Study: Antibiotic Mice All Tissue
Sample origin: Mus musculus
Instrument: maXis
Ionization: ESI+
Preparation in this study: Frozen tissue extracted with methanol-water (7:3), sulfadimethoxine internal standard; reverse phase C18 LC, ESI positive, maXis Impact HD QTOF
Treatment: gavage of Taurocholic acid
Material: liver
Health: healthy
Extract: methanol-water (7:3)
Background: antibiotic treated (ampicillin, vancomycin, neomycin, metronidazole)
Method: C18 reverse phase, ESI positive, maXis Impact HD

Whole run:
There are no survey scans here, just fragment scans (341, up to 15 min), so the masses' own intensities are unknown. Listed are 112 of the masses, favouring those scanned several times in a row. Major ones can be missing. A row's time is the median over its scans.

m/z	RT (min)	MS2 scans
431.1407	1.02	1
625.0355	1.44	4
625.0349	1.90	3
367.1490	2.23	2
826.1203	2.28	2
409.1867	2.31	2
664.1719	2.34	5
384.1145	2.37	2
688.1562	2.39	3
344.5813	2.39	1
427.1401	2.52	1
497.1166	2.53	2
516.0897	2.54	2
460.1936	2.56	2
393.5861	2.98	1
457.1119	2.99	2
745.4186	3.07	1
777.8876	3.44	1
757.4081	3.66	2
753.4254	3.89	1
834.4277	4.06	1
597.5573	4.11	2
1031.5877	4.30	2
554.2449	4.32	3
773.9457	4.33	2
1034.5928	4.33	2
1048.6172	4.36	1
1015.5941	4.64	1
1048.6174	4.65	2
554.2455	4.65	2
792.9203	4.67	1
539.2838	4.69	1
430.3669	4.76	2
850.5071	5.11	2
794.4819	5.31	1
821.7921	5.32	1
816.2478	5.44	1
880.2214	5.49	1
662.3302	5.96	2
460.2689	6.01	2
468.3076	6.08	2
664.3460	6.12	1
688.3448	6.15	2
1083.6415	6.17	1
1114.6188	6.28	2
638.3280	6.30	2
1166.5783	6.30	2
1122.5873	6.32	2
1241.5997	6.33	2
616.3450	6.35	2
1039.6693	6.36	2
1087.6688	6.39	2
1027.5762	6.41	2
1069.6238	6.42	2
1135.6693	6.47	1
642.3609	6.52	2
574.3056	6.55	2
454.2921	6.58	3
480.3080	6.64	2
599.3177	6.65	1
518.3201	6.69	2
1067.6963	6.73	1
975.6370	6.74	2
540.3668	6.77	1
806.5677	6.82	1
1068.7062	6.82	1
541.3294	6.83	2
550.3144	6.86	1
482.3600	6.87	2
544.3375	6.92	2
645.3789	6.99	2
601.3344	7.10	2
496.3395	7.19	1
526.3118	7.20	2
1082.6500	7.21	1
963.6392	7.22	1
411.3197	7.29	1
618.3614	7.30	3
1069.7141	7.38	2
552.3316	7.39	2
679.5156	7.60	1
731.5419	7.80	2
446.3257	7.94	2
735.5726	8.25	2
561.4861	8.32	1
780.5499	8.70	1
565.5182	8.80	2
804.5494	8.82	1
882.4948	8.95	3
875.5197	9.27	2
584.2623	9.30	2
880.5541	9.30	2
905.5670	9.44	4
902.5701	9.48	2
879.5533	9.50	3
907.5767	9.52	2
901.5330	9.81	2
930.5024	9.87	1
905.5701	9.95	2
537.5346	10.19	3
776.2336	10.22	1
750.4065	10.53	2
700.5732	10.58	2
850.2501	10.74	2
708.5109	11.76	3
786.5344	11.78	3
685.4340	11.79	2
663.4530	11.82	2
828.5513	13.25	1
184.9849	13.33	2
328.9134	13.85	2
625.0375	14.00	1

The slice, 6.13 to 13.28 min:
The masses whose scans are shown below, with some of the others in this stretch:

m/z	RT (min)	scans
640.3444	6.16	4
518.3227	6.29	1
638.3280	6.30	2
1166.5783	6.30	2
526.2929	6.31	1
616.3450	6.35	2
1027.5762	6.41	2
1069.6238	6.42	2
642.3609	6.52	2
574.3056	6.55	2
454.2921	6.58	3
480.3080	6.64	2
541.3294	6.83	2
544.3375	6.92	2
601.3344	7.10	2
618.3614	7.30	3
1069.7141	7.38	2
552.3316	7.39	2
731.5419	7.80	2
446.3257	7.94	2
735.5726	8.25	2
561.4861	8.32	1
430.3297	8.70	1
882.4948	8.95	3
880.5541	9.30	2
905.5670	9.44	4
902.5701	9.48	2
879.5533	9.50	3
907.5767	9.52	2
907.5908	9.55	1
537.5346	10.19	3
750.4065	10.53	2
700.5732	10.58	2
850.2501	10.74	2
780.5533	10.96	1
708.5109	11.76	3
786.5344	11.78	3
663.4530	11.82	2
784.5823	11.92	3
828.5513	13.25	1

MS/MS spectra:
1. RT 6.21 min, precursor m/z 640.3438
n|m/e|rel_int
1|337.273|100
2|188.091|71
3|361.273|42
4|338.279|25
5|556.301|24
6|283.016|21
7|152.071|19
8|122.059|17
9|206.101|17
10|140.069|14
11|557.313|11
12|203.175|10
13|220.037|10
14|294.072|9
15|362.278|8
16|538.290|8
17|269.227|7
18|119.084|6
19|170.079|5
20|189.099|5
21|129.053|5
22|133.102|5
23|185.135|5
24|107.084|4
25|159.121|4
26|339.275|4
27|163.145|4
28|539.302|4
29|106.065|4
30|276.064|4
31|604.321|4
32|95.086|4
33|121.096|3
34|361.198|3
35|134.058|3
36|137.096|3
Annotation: C29H55NO12P+; most likely C29H54NO12P as [M+H]+. No structure assigned. Estimated probability 0.94. Likely class: Glycerophospholipids.
Candidates for C29H54NO12P [M+H]+, with the chance of each: CCCCCC=CCC=CCCCCCCCC(=O)OCC(O)COP(=O)(O)OCCNCC1(O)OCC(O)C(O)C1O: 0.44 | CCCCCC=CCC=CCCCCCCCC(=O)OC(CO)COP(=O)(O)OCCNCC1(O)OCC(O)C(O)C1O: 0.27 | Hexosyl LPE 18:2, CCCCCC=CCC=CCCCCCCCC(=O)OC(CO)COP(=O)(O)OCCNC1OC(CO)C(O)C(O)C1O: 0.06 | not listed: 0.23

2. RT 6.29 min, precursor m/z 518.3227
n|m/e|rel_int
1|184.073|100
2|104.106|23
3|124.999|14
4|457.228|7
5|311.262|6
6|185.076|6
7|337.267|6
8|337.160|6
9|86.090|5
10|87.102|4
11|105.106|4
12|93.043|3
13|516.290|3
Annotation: Lipid: LPC 18:3 (C26H48NO7P, [M+H]+).

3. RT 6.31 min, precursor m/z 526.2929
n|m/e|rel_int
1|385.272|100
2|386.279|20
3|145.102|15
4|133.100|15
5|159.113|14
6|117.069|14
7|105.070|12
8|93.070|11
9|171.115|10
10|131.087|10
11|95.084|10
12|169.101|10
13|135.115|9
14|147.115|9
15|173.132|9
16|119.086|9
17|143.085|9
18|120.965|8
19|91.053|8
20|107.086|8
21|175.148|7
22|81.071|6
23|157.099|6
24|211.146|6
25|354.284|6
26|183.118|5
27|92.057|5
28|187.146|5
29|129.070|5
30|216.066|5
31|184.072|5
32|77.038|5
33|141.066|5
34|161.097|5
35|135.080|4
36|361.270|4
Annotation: lysophosphatidylethanolamine; LPE 22:6; C27H44NO7P; [M+H]+.

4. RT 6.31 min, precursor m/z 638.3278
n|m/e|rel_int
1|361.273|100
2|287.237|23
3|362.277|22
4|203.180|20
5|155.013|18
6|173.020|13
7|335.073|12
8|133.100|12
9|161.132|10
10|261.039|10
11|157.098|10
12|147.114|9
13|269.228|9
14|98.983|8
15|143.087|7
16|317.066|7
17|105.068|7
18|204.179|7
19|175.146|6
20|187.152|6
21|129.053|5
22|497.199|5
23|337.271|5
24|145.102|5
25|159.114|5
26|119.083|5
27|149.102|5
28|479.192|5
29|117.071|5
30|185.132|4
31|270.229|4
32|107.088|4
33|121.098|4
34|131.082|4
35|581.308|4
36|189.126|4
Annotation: The ion is C29H53NO12P+. Estimated probability 0.96. Likely class: Glycerophospholipids.

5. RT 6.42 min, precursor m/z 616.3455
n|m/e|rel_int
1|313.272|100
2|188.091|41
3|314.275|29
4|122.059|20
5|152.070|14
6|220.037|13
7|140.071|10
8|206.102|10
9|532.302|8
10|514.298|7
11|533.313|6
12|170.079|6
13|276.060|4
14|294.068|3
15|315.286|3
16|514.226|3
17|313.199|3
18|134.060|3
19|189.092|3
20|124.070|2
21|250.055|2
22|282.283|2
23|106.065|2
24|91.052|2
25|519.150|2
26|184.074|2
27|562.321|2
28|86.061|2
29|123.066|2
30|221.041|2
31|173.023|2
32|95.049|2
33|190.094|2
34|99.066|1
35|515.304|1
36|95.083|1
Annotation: C27H55NO12P+; most likely C27H54NO12P as [M+H]+. No structure assigned. Estimated probability 0.91. Likely class: Glycerophospholipids.
Candidates for C27H54NO12P [M+H]+, with the chance of each: CCCCCCCCCCCCCCCC(=O)OCC(O)COP(=O)(O)OCCNCC1(O)OCC(O)C(O)C1O: 0.23 | CCCCCCCCCCCCCCCC(=O)OC(CO)COP(=O)(O)OCCNCC1(O)OCC(O)C(O)C1O: 0.09 | not listed: 0.68

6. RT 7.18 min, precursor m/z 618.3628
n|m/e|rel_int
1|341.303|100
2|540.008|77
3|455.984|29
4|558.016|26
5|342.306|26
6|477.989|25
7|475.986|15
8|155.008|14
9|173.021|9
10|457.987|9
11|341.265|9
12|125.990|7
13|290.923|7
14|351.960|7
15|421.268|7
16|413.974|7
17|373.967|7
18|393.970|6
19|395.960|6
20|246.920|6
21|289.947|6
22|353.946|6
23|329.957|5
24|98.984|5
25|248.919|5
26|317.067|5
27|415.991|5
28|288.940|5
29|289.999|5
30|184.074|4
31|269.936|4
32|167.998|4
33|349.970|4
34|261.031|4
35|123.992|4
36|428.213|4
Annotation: Best ion formula, uncertain: C27H57NO12P+. A better scan would help confirm this. Some main peaks are unassigned, so the spectrum may be mixed.

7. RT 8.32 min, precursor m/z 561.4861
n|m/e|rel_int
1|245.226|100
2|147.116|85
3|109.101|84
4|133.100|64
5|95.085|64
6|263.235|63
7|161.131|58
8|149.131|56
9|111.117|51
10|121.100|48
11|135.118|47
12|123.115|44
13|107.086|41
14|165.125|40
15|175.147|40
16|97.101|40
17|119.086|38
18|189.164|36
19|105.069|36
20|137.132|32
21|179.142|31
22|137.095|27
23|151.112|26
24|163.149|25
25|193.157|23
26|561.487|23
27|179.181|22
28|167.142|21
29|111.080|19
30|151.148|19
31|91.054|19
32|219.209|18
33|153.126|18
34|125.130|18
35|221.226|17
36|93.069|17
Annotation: The ion is C36H65O4+. Estimated probability 1.00. Likely class: Fatty Acyls.

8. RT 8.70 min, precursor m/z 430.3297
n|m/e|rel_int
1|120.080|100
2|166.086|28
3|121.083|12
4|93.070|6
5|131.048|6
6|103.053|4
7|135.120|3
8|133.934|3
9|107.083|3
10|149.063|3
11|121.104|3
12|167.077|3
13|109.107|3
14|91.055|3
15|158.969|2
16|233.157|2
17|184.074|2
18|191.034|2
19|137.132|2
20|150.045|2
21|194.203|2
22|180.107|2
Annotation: C27H43NO3, seen as [M+H]+: FA 18:1 amide of phenylalanine. Double-bond position and branching are not determined.

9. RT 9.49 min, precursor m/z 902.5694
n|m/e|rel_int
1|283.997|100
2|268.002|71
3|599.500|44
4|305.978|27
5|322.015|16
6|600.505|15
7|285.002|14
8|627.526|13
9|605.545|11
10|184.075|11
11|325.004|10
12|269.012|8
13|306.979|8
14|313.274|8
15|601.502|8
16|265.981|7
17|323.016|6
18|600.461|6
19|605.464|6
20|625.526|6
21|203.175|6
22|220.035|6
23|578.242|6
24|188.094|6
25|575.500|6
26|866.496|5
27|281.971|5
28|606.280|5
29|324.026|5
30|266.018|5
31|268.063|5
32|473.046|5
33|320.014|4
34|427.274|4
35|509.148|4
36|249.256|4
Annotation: Best ion formula, uncertain: C47H85NO13P+. A better scan would help confirm this.

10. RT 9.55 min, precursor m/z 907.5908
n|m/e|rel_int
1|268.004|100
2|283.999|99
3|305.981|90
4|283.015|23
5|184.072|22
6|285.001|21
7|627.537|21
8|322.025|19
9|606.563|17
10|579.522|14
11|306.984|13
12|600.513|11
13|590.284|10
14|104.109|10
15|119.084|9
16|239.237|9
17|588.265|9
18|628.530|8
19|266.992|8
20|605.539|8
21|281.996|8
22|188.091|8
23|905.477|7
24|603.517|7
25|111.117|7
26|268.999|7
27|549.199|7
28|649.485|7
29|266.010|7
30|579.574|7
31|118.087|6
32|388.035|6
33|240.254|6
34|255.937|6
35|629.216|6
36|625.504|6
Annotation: Small ions: 118.087 C5H12NO2+, 111.117 C8H15+.

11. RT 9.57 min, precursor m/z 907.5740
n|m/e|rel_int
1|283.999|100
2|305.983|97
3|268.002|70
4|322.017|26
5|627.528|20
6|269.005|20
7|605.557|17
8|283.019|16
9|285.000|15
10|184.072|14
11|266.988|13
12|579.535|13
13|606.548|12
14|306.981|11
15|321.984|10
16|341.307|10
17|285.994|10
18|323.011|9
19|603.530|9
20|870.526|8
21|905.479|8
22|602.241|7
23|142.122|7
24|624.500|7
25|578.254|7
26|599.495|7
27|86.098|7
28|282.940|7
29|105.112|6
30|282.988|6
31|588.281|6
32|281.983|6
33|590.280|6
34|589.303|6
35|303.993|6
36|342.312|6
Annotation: Small ions: 142.122 C8H16NO+.

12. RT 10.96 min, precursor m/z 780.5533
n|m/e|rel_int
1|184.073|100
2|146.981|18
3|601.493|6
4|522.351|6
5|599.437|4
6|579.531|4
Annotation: C44H79NO8P+; most likely C44H78NO8P as [M+H]+. No structure assigned. Estimated probability 0.94. Likely class: Glycerophospholipids.

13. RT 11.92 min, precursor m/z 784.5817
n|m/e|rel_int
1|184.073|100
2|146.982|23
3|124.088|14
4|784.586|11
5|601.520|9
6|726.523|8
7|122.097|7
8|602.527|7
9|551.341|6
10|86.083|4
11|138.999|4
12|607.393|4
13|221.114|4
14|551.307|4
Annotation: C44H83NO8P+; most likely C44H82NO8P as [M+H]+. No structure assigned. Estimated probability 0.98. Likely class: Glycerophospholipids.

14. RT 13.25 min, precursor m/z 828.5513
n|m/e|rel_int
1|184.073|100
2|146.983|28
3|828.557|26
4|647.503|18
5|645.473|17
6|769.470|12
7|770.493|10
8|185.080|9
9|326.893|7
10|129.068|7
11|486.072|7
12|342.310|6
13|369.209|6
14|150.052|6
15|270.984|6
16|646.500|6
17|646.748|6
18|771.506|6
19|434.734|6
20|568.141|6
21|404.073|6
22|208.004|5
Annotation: Lipid PC 40:9 (C48H78NO8P, [M+H]+); chains and positions are not fixed. Estimated probability 1.00.

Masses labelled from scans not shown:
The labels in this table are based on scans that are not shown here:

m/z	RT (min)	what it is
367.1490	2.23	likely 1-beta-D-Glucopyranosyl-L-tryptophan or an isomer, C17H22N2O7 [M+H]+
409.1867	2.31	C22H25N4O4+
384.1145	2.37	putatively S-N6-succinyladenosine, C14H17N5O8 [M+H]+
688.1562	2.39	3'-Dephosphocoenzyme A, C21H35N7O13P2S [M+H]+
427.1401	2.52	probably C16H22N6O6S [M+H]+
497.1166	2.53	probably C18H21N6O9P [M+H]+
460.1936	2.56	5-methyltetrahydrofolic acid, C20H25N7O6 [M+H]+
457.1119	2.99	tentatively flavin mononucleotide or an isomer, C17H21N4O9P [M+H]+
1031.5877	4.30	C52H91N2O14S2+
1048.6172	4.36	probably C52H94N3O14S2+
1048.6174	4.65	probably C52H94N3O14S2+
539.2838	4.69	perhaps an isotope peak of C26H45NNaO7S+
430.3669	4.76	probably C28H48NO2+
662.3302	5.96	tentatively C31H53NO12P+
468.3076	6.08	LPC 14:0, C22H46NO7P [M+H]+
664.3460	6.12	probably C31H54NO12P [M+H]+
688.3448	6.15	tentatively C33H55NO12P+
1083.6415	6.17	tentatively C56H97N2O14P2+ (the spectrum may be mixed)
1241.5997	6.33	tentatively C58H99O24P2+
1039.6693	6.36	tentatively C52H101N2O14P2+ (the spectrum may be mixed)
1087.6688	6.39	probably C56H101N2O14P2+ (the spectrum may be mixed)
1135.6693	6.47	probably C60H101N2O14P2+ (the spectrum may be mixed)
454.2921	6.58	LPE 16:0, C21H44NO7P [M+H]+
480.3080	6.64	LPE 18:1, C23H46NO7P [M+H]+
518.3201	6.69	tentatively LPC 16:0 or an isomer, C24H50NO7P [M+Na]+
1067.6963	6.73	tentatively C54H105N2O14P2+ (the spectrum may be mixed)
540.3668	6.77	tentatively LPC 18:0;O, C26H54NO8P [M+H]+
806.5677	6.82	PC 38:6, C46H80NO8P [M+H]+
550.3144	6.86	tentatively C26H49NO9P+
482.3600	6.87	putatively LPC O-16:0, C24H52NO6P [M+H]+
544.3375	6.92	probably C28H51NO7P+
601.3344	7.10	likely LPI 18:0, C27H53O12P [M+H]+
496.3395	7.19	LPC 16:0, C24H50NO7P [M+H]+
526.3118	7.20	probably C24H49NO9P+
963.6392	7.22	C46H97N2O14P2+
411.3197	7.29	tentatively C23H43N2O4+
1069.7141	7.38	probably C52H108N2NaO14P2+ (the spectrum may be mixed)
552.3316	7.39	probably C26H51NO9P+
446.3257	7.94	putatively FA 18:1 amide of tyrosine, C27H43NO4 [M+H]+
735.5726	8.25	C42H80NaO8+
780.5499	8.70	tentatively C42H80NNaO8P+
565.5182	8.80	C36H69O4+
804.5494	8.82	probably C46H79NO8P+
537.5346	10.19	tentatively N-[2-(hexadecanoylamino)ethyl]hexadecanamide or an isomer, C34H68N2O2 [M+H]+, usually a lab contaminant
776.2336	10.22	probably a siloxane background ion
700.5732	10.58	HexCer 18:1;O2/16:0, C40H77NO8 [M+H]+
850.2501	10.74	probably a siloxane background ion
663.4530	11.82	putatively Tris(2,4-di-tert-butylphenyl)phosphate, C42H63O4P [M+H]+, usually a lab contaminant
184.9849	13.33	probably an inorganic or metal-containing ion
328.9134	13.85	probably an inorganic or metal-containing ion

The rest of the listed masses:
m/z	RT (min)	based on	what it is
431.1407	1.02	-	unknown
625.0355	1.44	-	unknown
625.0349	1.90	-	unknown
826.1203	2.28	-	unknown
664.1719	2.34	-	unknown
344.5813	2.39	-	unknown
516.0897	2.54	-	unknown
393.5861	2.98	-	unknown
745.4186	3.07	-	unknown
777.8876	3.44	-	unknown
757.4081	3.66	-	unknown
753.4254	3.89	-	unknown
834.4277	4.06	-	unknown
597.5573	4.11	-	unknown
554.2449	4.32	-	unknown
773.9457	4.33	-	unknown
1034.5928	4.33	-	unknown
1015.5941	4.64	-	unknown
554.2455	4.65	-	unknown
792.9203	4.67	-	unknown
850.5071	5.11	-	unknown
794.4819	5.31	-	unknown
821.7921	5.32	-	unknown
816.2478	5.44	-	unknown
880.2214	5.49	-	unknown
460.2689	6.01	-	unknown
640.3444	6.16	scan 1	probably C29H54NO12P [M+H]+
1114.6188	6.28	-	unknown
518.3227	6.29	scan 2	LPC 18:3, C26H48NO7P [M+H]+
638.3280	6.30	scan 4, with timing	C29H53NO12P+, though it may just be [M+Na]+ of the molecule that gives 616.3450 (C27H54NO12P)
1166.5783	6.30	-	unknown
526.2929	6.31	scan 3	LPE 22:6, C27H44NO7P [M+H]+
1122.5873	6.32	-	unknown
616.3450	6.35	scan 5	probably C27H54NO12P [M+H]+
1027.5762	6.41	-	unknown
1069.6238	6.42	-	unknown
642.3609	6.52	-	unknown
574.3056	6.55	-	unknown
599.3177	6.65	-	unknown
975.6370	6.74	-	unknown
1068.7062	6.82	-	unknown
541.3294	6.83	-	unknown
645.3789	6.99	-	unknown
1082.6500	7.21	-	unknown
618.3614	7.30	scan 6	tentatively C27H57NO12P+ (the spectrum may be mixed)
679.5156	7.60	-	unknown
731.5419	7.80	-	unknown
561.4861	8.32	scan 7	C36H65O4+
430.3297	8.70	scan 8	putatively FA 18:1 amide of phenylalanine, C27H43NO3 [M+H]+
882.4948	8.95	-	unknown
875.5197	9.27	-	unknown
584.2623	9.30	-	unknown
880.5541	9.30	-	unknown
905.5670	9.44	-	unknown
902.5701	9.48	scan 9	tentatively C47H85NO13P+
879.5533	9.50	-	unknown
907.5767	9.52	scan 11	unknown
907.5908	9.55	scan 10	unknown
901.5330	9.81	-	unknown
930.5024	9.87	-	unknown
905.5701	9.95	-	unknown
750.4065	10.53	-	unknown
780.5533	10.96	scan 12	probably C44H78NO8P [M+H]+
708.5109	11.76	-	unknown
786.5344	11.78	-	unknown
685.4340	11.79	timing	probably [M+Na]+ of the molecule that gives 663.4530 (putatively Tris(2,4-di-tert-butylphenyl)phosphate), usually a lab contaminant
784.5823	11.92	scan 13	probably C44H82NO8P [M+H]+
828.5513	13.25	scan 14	PC 40:9, C48H78NO8P [M+H]+
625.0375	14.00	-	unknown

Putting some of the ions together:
- At 11.82 min, 2 masses probably come from one molecule, putatively Tris(2,4-di-tert-butylphenyl)phosphate (C42H63O4P), usually a lab contaminant: 663.4530 [M+H]+ and 685.4340 [M+Na]+.